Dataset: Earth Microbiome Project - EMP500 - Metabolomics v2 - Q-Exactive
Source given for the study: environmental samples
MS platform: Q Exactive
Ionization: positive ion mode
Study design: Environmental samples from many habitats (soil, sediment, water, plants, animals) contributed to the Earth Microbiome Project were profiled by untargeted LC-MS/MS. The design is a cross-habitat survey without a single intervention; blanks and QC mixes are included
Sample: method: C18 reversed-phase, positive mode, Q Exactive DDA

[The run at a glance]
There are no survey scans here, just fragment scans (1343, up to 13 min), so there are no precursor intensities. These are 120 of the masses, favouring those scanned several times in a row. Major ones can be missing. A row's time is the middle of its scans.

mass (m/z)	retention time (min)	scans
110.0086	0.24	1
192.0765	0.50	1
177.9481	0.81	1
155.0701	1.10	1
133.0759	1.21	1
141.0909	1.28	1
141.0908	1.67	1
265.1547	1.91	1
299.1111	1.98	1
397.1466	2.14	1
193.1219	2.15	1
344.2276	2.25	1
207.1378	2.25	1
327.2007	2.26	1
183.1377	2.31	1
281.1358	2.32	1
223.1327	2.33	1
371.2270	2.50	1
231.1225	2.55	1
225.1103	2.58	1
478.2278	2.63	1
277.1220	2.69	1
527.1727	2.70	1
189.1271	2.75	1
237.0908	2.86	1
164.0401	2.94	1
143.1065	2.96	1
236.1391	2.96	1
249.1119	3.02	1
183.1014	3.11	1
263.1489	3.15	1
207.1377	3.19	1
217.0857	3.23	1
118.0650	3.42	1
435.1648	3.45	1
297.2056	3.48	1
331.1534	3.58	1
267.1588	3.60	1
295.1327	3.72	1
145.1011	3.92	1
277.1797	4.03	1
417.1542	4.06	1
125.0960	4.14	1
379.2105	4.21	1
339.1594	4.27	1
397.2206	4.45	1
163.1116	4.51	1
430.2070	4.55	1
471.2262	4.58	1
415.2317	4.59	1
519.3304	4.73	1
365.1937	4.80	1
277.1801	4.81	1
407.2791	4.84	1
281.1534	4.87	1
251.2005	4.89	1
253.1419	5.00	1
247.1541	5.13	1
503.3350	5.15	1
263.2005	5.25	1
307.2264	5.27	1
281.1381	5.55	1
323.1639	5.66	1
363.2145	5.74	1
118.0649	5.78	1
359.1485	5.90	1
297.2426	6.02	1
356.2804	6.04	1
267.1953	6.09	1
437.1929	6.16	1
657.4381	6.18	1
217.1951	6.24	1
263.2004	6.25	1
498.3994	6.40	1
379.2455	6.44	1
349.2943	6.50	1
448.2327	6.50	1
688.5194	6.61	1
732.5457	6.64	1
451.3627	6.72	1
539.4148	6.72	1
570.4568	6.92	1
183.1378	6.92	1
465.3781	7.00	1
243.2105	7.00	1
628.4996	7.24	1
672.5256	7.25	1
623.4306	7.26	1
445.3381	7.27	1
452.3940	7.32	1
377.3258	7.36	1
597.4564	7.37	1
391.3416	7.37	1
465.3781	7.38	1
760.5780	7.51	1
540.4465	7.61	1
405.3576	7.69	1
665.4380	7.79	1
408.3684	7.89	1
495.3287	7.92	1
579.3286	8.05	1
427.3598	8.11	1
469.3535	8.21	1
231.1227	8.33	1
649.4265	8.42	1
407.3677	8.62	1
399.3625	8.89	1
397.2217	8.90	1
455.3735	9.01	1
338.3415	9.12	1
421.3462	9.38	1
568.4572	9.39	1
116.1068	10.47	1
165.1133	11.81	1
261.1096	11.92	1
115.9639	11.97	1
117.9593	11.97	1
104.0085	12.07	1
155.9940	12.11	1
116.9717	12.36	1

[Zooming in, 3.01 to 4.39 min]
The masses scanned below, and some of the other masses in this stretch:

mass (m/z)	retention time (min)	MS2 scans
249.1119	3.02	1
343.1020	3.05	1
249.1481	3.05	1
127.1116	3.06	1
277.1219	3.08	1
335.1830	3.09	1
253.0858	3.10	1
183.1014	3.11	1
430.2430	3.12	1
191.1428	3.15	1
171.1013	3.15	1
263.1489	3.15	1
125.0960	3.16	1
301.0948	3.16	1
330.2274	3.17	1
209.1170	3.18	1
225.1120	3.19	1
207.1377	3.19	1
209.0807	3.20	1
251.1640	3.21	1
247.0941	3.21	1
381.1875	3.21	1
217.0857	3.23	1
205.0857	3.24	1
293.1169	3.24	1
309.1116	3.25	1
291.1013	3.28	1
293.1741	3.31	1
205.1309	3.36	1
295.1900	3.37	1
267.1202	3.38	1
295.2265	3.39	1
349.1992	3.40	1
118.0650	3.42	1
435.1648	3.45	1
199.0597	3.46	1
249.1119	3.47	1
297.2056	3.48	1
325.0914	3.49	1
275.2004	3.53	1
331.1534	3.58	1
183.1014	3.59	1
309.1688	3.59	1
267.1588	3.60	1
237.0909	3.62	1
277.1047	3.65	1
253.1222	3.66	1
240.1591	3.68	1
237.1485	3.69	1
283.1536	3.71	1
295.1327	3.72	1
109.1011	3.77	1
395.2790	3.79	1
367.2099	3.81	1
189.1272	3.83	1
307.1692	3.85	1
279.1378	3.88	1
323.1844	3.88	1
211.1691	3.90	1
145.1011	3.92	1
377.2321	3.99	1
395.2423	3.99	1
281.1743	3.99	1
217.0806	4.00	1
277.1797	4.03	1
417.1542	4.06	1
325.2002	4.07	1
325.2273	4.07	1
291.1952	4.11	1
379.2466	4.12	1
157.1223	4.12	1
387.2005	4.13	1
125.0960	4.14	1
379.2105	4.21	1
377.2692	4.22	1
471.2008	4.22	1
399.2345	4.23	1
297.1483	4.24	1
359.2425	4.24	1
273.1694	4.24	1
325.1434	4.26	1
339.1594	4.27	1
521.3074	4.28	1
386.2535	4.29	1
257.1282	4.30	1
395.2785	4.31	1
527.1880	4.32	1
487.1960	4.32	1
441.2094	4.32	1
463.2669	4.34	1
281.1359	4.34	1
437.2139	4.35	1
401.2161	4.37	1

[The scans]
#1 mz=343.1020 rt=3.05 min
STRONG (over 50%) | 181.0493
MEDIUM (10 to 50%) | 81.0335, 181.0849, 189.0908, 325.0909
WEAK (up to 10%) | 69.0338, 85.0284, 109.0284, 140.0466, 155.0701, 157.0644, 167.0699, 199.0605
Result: [M+H-H2O]+ of C15H20O10; a weak lead is COc1cc(C(=O)OCC2OC(O)C(O)C(O)C2O)cc(OC)c1O or something close to it. Confidence 0.50.
Candidates for C15H20O10 [M+H-H2O]+, with the chance of each:
- 0.32 COc1cc(C(=O)OCC2OC(O)C(O)C(O)C2O)cc(OC)c1O
- 0.68 other
Assigned peaks:
- 69.0338: C4H5O+
- 81.0335: C5H5O+
- 85.0284: C4H5O2+
- 109.0284: C6H5O2+
- 155.0701: C8H11O3+
- 167.0699: C9H11O3+
- 181.0493: C9H9O4+
- 181.0849: C10H13O3+
- 189.0908: C12H13O2+
- 199.0605: C9H11O5+
- 325.0909: C15H17O8+

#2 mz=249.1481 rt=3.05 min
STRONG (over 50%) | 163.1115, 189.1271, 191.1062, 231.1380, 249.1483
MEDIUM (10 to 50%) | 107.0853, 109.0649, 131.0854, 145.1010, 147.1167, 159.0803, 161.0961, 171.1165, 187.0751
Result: The ion is C15H21O3+. A better scan would help confirm this. Confidence 0.98.
Assigned peaks:
- 107.0853: C8H11+
- 109.0649: C7H9O+
- 131.0854: C10H11+
- 145.1010: C11H13+
- 147.1167: C11H15+
- 159.0803: C11H11O+
- 161.0961: C11H13O+
- 163.1115: C11H15O+
- 171.1165: C13H15+
- 187.0751: C12H11O2+
- 189.1271: C13H17O+
- 191.1062: C12H15O2+
- 231.1380: C15H19O2+
- 249.1483: precursor

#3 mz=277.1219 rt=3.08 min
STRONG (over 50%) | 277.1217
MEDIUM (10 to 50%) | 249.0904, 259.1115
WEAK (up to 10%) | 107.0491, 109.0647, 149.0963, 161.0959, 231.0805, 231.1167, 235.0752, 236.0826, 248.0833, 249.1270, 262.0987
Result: The ion is C19H17O2+. Confidence 1.00.
Assigned peaks:
- 107.0491: C7H7O+
- 109.0647: C7H9O+
- 161.0959: C11H13O+
- 231.0805: C17H11O+
- 231.1167: C18H15+
- 235.0752: C16H11O2+
- 236.0826: C16H12O2+•
- 248.0833: C17H12O2+•
- 249.0904: C17H13O2+
- 249.1270: C18H17O+
- 259.1115: C19H15O+
- 262.0987: C18H14O2+•
- 277.1217: precursor

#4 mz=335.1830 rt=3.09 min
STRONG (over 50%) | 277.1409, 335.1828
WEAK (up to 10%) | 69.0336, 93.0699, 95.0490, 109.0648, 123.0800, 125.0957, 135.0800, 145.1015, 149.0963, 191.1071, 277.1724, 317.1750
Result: Tentative composition C17H28NaO5+. Confidence 0.59.
Assigned peaks:
- 69.0336: C4H5O+
- 93.0699: C7H9+
- 95.0490: C6H7O+
- 109.0648: C7H9O+
- 123.0800: C8H11O+
- 125.0957: C8H13O+
- 135.0800: C9H11O+
- 145.1015: C11H13+
- 149.0963: C10H13O+
- 191.1071: C12H15O2+
- 277.1409: C14H22NaO4+
- 335.1828: precursor

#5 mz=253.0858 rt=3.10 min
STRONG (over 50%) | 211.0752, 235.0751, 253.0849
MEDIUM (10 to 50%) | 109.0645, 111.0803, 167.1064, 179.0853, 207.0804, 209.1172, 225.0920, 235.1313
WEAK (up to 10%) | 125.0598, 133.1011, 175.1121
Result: The ion is C16H13O3+. Confidence 1.00.
Assigned peaks:
- 179.0853: C14H11+
- 207.0804: C15H11O+
- 211.0752: C14H11O2+
- 235.0751: C16H11O2+
- 253.0849: precursor

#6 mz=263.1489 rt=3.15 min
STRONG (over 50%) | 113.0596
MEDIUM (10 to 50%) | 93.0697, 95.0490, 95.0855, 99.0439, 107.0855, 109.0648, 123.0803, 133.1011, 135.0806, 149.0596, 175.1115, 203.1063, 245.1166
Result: By mass alone: 113.0596 C6H9O2+, 99.0439 C5H7O2+, 95.0855 C7H11+. No confident formula. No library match.

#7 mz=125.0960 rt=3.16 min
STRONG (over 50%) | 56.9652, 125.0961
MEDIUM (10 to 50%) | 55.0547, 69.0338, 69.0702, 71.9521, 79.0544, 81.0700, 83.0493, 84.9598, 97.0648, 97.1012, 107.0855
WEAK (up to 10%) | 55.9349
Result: The ion is C8H13O+. A better scan would help confirm this. Confidence 0.98.
Assigned peaks:
- 55.0547: C4H7+
- 69.0338: C4H5O+
- 69.0702: C5H9+
- 79.0544: C6H7+
- 81.0700: C6H9+
- 83.0493: C5H7O+
- 97.0648: C6H9O+
- 97.1012: C7H13+
- 107.0855: C8H11+
- 125.0961: precursor

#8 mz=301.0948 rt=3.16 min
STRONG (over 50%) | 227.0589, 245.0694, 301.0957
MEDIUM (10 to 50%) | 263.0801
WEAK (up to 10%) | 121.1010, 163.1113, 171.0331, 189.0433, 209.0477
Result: Likely metal adduct ion. Confidence 0.64.

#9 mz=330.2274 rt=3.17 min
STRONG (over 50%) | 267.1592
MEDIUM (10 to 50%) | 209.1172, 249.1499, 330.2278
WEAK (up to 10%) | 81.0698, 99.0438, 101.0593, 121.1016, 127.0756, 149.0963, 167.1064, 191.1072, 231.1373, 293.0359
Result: [M+NH4]+ of C17H28O5, probably Arteether, CCOC1OC2OC3(C)CCC4C(C)CCC(C1C)C24OO3. Confidence 0.87.
Candidates for C17H28O5 [M+NH4]+, with the chance of each:
- 0.87 Arteether, CCOC1OC2OC3(C)CCC4C(C)CCC(C1C)C24OO3
- 0.13 other
Assigned peaks:
- 99.0438: C5H7O2+
- 101.0593: C5H9O2+
- 127.0756: C7H11O2+
- 149.0963: C10H13O+
- 167.1064: C10H15O2+
- 231.1373: C15H19O2+
- 267.1592: C15H23O4+ (piece *C1OC2OC3(C)CCC4C(C)CCC(C1C)C24OO3)
- 330.2278: precursor

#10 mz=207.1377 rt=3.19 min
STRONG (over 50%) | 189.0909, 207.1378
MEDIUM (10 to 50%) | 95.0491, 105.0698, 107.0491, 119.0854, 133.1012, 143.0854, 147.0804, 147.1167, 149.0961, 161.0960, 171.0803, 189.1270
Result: The ion is C13H19O2+. Confidence 0.99.
Assigned peaks:
- 95.0491: C6H7O+
- 105.0698: C8H9+
- 107.0491: C7H7O+
- 119.0854: C9H11+
- 133.1012: C10H13+
- 143.0854: C11H11+
- 147.0804: C10H11O+
- 147.1167: C11H15+
- 149.0961: C10H13O+
- 161.0960: C11H13O+
- 189.1270: C13H17O+
- 207.1378: precursor

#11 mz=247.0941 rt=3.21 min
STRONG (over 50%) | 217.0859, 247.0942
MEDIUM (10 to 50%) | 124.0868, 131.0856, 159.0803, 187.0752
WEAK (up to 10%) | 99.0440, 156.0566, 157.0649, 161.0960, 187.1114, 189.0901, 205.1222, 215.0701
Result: C12H16NaO4+; most likely C12H16O4 as [M+Na]+. No structure assigned. This ion alone may not settle the call. Confidence 0.76.
Assigned peaks:
- 99.0440: C5H7O2+
- 131.0856: C10H11+
- 156.0566: C11H8O+•
- 157.0649: C11H9O+
- 159.0803: C11H11O+
- 161.0960: C11H13O+
- 187.0752: C12H11O2+
- 189.0901: C12H13O2+
- 247.0942: precursor

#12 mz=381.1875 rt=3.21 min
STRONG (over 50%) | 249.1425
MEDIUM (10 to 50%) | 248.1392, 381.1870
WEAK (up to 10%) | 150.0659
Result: Tentative composition C18H30NaO7+. A better scan would help confirm this. Much of the strong signal is not assigned to this ion.

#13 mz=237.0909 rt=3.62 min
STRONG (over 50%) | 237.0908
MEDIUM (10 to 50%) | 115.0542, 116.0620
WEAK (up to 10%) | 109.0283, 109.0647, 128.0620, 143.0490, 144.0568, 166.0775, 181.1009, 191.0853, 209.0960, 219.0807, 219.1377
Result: The ion is C16H13O2+. Confidence 0.99.
Assigned peaks:
- 109.0283: C6H5O2+
- 115.0542: C9H7+
- 116.0620: C9H8+•
- 128.0620: C10H8+•
- 143.0490: C10H7O+
- 144.0568: C10H8O+•
- 166.0775: C13H10+•
- 181.1009: C14H13+
- 191.0853: C15H11+
- 209.0960: C15H13O+
- 219.0807: C16H11O+
- 237.0908: precursor

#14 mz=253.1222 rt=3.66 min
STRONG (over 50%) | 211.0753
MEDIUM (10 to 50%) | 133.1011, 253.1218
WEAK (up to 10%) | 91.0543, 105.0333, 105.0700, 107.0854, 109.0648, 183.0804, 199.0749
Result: The ion is C17H17O2+. Confidence 0.99.
Assigned peaks:
- 91.0543: C7H7+
- 105.0333: C7H5O+
- 133.1011: C10H13+
- 199.0749: C13H11O2+
- 211.0753: C14H11O2+
- 253.1218: precursor

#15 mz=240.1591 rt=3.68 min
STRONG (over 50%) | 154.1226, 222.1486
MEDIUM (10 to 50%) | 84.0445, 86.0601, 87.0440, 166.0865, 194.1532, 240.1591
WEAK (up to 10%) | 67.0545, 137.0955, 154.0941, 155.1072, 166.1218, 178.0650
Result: The ion is C13H22NO3+. Confidence 1.00.
Assigned peaks:
- 67.0545: C5H7+
- 84.0445: C4H6NO+
- 86.0601: C4H8NO+
- 87.0440: C4H7O2+
- 137.0955: C9H13O+
- 154.1226: C9H16NO+
- 166.0865: C9H12NO2+
- 194.1532: C12H20NO+
- 222.1486: C13H20NO2+
- 240.1591: precursor

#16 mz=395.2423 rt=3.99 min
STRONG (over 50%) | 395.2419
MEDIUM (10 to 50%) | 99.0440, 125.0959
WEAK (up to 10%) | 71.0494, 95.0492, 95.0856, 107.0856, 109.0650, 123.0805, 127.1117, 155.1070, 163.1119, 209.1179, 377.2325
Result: Tentative composition C22H35O6+. Confidence 0.67.
Assigned peaks:
- 71.0494: C4H7O+
- 95.0492: C6H7O+
- 95.0856: C7H11+
- 99.0440: C5H7O2+
- 107.0856: C8H11+
- 109.0650: C7H9O+
- 123.0805: C8H11O+
- 125.0959: C8H13O+
- 127.1117: C8H15O+
- 155.1070: C9H15O2+
- 163.1119: C11H15O+
- 209.1179: C12H17O3+
- 377.2325: C22H33O5+
- 395.2419: precursor

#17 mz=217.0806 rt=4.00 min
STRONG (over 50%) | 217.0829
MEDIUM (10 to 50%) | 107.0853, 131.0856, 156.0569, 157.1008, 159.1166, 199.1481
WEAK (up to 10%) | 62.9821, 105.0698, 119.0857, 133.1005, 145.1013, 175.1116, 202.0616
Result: By mass alone: 157.1008 C12H13+, 131.0856 C10H11+, 105.0698 C8H9+. No confident formula. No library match.

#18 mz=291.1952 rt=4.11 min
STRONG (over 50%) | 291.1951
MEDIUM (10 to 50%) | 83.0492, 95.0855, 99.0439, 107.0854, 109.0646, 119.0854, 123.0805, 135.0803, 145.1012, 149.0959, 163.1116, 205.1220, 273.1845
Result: Level 3: related to the [M+H]+ ion of Normethandrone, CC1(O)CCC2C3CCC4=CC(=O)CCC4C3CCC21C, with +O -CH2 (+1.9793 Da). That gives C18H26O3 ([M+H]+). The scaffold is a hypothesis.
Assigned peaks:
- 83.0492: C5H7O+
- 95.0855: C7H11+
- 107.0854: C8H11+
- 109.0646: C7H9O+
- 119.0854: C9H11+
- 123.0805: C8H11O+
- 135.0803: C9H11O+
- 145.1012: C11H13+
- 149.0959: C10H13O+
- 163.1116: C11H15O+
- 273.1845: C18H25O2+
- 291.1951: precursor

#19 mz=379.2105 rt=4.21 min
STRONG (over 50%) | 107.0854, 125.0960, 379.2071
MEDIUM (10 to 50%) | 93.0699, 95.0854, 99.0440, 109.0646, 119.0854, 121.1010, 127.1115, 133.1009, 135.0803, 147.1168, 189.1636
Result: Tentative composition C21H31O6+. A better scan would help confirm this. Confidence 0.88.
Assigned peaks:
- 93.0699: C7H9+
- 95.0854: C7H11+
- 99.0440: C5H7O2+
- 107.0854: C8H11+
- 109.0646: C7H9O+
- 119.0854: C9H11+
- 125.0960: C8H13O+
- 127.1115: C8H15O+
- 133.1009: C10H13+
- 135.0803: C9H11O+
- 147.1168: C11H15+
- 189.1636: C14H21+
- 379.2071: precursor

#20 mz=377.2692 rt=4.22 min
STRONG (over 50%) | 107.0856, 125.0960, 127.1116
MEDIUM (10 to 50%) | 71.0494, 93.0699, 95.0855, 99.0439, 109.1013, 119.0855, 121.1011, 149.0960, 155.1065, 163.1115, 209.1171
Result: Tentative composition C23H37O4+. This ion alone may not settle the call. Confidence 0.56.
Assigned peaks:
- 71.0494: C4H7O+
- 93.0699: C7H9+
- 95.0855: C7H11+
- 99.0439: C5H7O2+
- 107.0856: C8H11+
- 109.1013: C8H13+
- 119.0855: C9H11+
- 125.0960: C8H13O+
- 127.1116: C8H15O+
- 149.0960: C10H13O+
- 155.1065: C9H15O2+
- 163.1115: C11H15O+
- 209.1171: C12H17O3+

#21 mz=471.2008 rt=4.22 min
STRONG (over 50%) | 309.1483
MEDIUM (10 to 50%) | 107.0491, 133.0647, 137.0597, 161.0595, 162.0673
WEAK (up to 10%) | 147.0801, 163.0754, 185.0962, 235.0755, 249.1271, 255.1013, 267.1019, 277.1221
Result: Tentative composition C26H31O8+. Confidence 0.75.
Assigned peaks:
- 107.0491: C7H7O+
- 133.0647: C9H9O+
- 137.0597: C8H9O2+
- 147.0801: C10H11O+
- 161.0595: C10H9O2+
- 162.0673: C10H10O2+•
- 185.0962: C13H13O+
- 235.0755: C16H11O2+
- 255.1013: C16H15O3+
- 267.1019: C17H15O3+
- 277.1221: C19H17O2+
- 309.1483: C20H21O3+

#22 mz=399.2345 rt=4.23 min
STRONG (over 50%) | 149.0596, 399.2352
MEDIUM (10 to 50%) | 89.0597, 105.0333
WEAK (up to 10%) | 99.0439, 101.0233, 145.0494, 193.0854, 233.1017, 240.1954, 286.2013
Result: C19H36NaO7+; most likely C19H36O7 as [M+Na]+. No structure assigned. A better scan would help confirm this. Confidence 0.71.
Assigned peaks:
- 89.0597: C4H9O2+
- 99.0439: C5H7O2+
- 105.0333: C7H5O+
- 145.0494: C6H9O4+
- 149.0596: C9H9O2+
- 193.0854: C11H13O3+
- 233.1017: C10H17O6+
- 399.2352: precursor

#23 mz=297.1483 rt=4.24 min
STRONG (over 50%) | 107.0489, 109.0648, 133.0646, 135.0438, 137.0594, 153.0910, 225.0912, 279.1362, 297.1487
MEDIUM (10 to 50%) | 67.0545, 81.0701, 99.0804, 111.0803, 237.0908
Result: The ion is C19H21O3+. A better scan would help confirm this. Confidence 0.97.
Candidates, with the chance of each:
- 0.07 Cc1ccc2c3c1C(=O)CCC(C)(O)C3C(=O)C(C(C)(C)O)=C2 as [M+H-H2O]+
- 0.06 Cryptotanshinone, CC1COC2=C1C(=O)C(=O)c1c2ccc2c1CCCC2(C)C as [M+H]+
- 0.87 other
Assigned peaks:
- 67.0545: C5H7+
- 81.0701: C6H9+
- 99.0804: C6H11O+
- 107.0489: C7H7O+
- 109.0648: C7H9O+
- 111.0803: C7H11O+
- 133.0646: C9H9O+
- 135.0438: C8H7O2+
- 137.0594: C8H9O2+
- 153.0910: C9H13O2+
- 225.0912: C15H13O2+
- 237.0908: C16H13O2+
- 297.1487: precursor

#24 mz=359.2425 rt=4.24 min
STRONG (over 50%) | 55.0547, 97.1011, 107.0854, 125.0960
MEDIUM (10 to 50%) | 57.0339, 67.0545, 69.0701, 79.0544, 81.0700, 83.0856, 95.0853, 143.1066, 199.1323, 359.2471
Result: The ion is C19H35O6+. This ion alone may not settle the call. Confidence 0.96.
Assigned peaks:
- 55.0547: C4H7+
- 57.0339: C3H5O+
- 67.0545: C5H7+
- 69.0701: C5H9+
- 79.0544: C6H7+
- 81.0700: C6H9+
- 83.0856: C6H11+
- 95.0853: C7H11+
- 97.1011: C7H13+
- 107.0854: C8H11+
- 125.0960: C8H13O+
- 143.1066: C8H15O2+
- 199.1323: C11H19O3+

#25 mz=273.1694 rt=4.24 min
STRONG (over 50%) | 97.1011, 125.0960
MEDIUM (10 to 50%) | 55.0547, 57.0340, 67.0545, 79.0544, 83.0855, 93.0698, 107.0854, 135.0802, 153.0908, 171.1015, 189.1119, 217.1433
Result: C14H25O5+; most likely C14H24O5 as [M+H]+. No structure assigned. Confidence 0.82.
Assigned peaks:
- 55.0547: C4H7+
- 57.0340: C3H5O+
- 67.0545: C5H7+
- 79.0544: C6H7+
- 83.0855: C6H11+
- 93.0698: C7H9+
- 97.1011: C7H13+
- 107.0854: C8H11+
- 125.0960: C8H13O+
- 135.0802: C9H11O+
- 153.0908: C9H13O2+
- 171.1015: C9H15O3+
- 189.1119: C9H17O4+
- 217.1433: C11H21O4+

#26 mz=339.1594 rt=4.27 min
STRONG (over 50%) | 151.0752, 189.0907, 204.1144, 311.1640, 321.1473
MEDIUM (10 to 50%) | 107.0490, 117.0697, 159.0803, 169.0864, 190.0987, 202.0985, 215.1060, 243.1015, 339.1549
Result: The ion is C21H23O4+. Confidence 0.99.
Assigned peaks:
- 107.0490: C7H7O+
- 117.0697: C9H9+
- 151.0752: C9H11O2+
- 159.0803: C11H11O+
- 169.0864: C9H13O3+
- 189.0907: C12H13O2+
- 190.0987: C12H14O2+•
- 202.0985: C13H14O2+•
- 204.1144: C13H16O2+•
- 215.1060: C14H15O2+
- 243.1015: C15H15O3+
- 311.1640: C20H23O3+
- 321.1473: C21H21O3+
- 339.1549: precursor

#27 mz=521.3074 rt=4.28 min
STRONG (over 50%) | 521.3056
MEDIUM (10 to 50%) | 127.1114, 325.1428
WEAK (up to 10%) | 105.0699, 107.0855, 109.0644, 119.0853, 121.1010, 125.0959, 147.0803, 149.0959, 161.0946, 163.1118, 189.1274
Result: Tentative composition C27H46NaO8+. This ion alone may not settle the call. Confidence 0.62.
Assigned peaks:
- 105.0699: C8H9+
- 107.0855: C8H11+
- 109.0644: C7H9O+
- 119.0853: C9H11+
- 125.0959: C8H13O+
- 127.1114: C8H15O+
- 147.0803: C10H11O+
- 149.0959: C10H13O+
- 163.1118: C11H15O+
- 189.1274: C13H17O+
- 521.3056: precursor

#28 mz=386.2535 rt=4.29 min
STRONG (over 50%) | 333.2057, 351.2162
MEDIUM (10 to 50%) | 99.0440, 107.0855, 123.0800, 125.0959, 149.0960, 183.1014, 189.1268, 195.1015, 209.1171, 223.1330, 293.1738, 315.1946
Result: Tentative composition C20H36NO6+. Confidence 0.85.
Assigned peaks:
- 99.0440: C5H7O2+
- 107.0855: C8H11+
- 123.0800: C8H11O+
- 125.0959: C8H13O+
- 149.0960: C10H13O+
- 183.1014: C10H15O3+
- 189.1268: C13H17O+
- 195.1015: C11H15O3+
- 209.1171: C12H17O3+
- 223.1330: C13H19O3+
- 293.1738: C17H25O4+
- 315.1946: C20H27O3+
- 333.2057: C20H29O4+
- 351.2162: C20H31O5+

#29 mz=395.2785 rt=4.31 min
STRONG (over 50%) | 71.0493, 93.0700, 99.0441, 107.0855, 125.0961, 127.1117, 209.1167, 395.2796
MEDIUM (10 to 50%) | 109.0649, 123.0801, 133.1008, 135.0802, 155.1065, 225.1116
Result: C23H39O5+; most likely C23H38O5 as [M+H]+. No structure assigned. Confidence 0.85.
Assigned peaks:
- 71.0493: C4H7O+
- 93.0700: C7H9+
- 99.0441: C5H7O2+
- 107.0855: C8H11+
- 109.0649: C7H9O+
- 123.0801: C8H11O+
- 125.0961: C8H13O+
- 127.1117: C8H15O+
- 133.1008: C10H13+
- 135.0802: C9H11O+
- 155.1065: C9H15O2+
- 209.1167: C12H17O3+
- 225.1116: C12H17O4+
- 395.2796: precursor

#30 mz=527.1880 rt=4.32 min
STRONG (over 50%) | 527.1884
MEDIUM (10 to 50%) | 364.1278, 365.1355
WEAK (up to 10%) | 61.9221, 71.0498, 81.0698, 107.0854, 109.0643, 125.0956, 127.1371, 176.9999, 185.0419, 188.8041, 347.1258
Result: C26H32NaO10+; most likely C26H32O10 as [M+Na]+. No structure assigned. Confidence 0.93.
Assigned peaks:
- 71.0498: C4H7O+
- 81.0698: C6H9+
- 107.0854: C8H11+
- 109.0643: C7H9O+
- 125.0956: C8H13O+
- 185.0419: C6H10NaO5+
- 347.1258: C20H20NaO4+
- 364.1278: C20H21NaO5+•
- 365.1355: C20H22NaO5+
- 527.1884: precursor

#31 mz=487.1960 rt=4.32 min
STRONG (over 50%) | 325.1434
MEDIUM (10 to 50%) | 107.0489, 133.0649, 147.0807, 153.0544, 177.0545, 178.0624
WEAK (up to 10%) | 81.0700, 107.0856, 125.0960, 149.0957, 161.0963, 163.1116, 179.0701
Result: Formula only (level 4): ion C26H31O9+; adduct uncertain.
Assigned peaks:
- 81.0700: C6H9+
- 107.0489: C7H7O+
- 107.0856: C8H11+
- 125.0960: C8H13O+
- 133.0649: C9H9O+
- 147.0807: C10H11O+
- 149.0957: C10H13O+
- 153.0544: C8H9O3+
- 161.0963: C11H13O+
- 163.1116: C11H15O+
- 177.0545: C10H9O3+
- 178.0624: C10H10O3+•
- 179.0701: C10H11O3+
- 325.1434: C20H21O4+

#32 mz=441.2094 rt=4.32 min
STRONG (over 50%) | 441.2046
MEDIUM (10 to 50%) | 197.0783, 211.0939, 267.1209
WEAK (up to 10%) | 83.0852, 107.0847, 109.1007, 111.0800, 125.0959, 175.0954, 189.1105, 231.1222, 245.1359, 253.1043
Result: By mass alone: 125.0959 C8H13O+, 111.0800 C7H11O+, 109.1007 C8H13+, 83.0852 C6H11+. No confident formula. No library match.

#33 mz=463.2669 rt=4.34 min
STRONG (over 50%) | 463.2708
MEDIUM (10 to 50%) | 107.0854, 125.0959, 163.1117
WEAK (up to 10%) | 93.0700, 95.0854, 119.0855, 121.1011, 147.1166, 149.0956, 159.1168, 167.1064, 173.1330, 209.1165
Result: By mass alone: 163.1117 C11H15O+, 159.1168 C12H15+, 149.0956 C10H13O+, 147.1166 C11H15+, 125.0959 C8H13O+, 119.0855 C9H11+, 107.0854 C8H11+, 95.0854 C7H11+, 93.0700 C7H9+. No confident formula. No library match. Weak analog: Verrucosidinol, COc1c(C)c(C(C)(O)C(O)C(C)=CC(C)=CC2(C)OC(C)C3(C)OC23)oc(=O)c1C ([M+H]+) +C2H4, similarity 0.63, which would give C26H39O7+.

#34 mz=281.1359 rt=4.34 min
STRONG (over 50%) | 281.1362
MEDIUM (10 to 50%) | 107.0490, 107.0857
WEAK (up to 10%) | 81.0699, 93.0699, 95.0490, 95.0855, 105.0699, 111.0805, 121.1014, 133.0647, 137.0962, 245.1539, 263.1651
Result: Tentative composition C13H22NaO5+. This ion alone may not settle the call. Confidence 0.90.
Assigned peaks:
- 81.0699: C6H9+
- 93.0699: C7H9+
- 95.0490: C6H7O+
- 95.0855: C7H11+
- 105.0699: C8H9+
- 107.0490: C7H7O+
- 107.0857: C8H11+
- 111.0805: C7H11O+
- 133.0647: C9H9O+
- 137.0962: C9H13O+
- 281.1362: precursor

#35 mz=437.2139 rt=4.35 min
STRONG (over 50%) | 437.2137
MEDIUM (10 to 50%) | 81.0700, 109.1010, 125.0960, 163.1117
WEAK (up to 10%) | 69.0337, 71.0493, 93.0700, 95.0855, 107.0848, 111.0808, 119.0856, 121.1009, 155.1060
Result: C21H34NaO8+; most likely C21H34O8 as [M+Na]+. No structure assigned. A better scan would help confirm this. Confidence 0.79.
Assigned peaks:
- 69.0337: C4H5O+
- 71.0493: C4H7O+
- 81.0700: C6H9+
- 93.0700: C7H9+
- 95.0855: C7H11+
- 107.0848: C8H11+
- 109.1010: C8H13+
- 111.0808: C7H11O+
- 119.0856: C9H11+
- 125.0960: C8H13O+
- 155.1060: C9H15O2+
- 163.1117: C11H15O+
- 437.2137: precursor

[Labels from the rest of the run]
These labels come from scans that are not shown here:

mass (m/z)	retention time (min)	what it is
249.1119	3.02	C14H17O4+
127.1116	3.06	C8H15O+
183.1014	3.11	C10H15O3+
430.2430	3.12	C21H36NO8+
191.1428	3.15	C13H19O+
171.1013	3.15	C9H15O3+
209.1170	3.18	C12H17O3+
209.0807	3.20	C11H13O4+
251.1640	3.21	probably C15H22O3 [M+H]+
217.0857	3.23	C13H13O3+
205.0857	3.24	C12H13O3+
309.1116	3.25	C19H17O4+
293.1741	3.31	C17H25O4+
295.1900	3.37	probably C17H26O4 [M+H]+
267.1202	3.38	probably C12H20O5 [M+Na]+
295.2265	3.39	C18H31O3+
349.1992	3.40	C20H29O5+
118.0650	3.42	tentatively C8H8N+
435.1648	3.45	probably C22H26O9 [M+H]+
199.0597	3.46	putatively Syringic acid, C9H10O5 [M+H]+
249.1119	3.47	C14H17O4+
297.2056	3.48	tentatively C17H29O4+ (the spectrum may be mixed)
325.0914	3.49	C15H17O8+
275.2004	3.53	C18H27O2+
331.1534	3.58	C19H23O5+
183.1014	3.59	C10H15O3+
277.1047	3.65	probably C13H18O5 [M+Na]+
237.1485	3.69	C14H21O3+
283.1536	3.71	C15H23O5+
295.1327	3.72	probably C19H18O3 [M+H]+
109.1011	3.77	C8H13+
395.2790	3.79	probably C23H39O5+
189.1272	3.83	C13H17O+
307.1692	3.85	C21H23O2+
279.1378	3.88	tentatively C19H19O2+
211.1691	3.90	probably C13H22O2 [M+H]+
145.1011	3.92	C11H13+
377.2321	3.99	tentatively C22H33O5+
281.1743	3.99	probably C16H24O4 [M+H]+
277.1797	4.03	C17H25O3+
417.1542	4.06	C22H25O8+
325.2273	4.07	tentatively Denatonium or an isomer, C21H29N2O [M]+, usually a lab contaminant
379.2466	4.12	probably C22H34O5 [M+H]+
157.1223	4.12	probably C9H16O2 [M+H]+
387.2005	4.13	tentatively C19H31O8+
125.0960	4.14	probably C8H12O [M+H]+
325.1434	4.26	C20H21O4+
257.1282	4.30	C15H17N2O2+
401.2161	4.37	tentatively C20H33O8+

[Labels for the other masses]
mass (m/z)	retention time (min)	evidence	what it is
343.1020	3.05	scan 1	tentatively COc1cc(C(=O)OCC2OC(O)C(O)C(O)C2O)cc(OC)c1O or an isomer, C15H20O10 [M+H-H2O]+
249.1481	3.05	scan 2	probably C15H21O3+
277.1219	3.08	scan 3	C19H17O2+
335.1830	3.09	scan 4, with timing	probably [M+Na]+ of the molecule that gives 330.2274 (likely Arteether)
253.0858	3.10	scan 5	C16H13O3+
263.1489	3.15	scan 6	unknown
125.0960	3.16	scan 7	probably C8H13O+
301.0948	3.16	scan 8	probably a metal adduct ion
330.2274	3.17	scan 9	likely Arteether, C17H28O5 [M+NH4]+
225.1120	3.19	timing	probably [M+H]+ of the molecule that gives 247.0941 (C12H16O4)
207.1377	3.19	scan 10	C13H19O2+
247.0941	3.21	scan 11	probably C12H16O4 [M+Na]+
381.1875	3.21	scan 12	tentatively C18H30NaO7+ (the spectrum may be mixed)
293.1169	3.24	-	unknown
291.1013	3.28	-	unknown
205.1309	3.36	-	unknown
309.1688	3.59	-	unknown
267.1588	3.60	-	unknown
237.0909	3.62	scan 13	C16H13O2+
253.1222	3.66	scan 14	C17H17O2+
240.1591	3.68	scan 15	C13H22NO3+
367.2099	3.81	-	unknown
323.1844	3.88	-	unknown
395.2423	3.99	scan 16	tentatively C22H35O6+
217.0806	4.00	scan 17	unknown
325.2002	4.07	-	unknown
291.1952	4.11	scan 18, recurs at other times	probably C18H26O3 [M+H]+ (perhaps background, or a peak's tail)
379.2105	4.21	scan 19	tentatively C21H31O6+
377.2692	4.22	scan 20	tentatively C23H37O4+
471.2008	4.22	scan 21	tentatively C26H31O8+
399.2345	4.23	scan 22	probably C19H36O7 [M+Na]+
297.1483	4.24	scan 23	probably C19H21O3+
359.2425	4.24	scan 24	probably C19H35O6+
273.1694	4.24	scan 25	probably C14H24O5 [M+H]+
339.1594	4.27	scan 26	C21H23O4+
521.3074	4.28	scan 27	tentatively C27H46NaO8+
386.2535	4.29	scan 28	tentatively C20H36NO6+
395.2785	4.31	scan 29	probably C23H38O5 [M+H]+
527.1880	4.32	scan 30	probably C26H32O10 [M+Na]+
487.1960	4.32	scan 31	C26H31O9+
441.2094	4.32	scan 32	unknown
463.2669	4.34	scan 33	unknown
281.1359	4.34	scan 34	tentatively C13H22NaO5+
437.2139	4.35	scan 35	probably C21H34O8 [M+Na]+

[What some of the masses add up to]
- At 3.17 min, 2 masses probably come from one molecule, likely Arteether (C17H28O5): 330.2274 [M+NH4]+ and 335.1830 [M+Na]+.
- At 3.21 min, 2 masses probably come from one molecule, C12H16O4: 247.0941 [M+Na]+ and 225.1120 [M+H]+.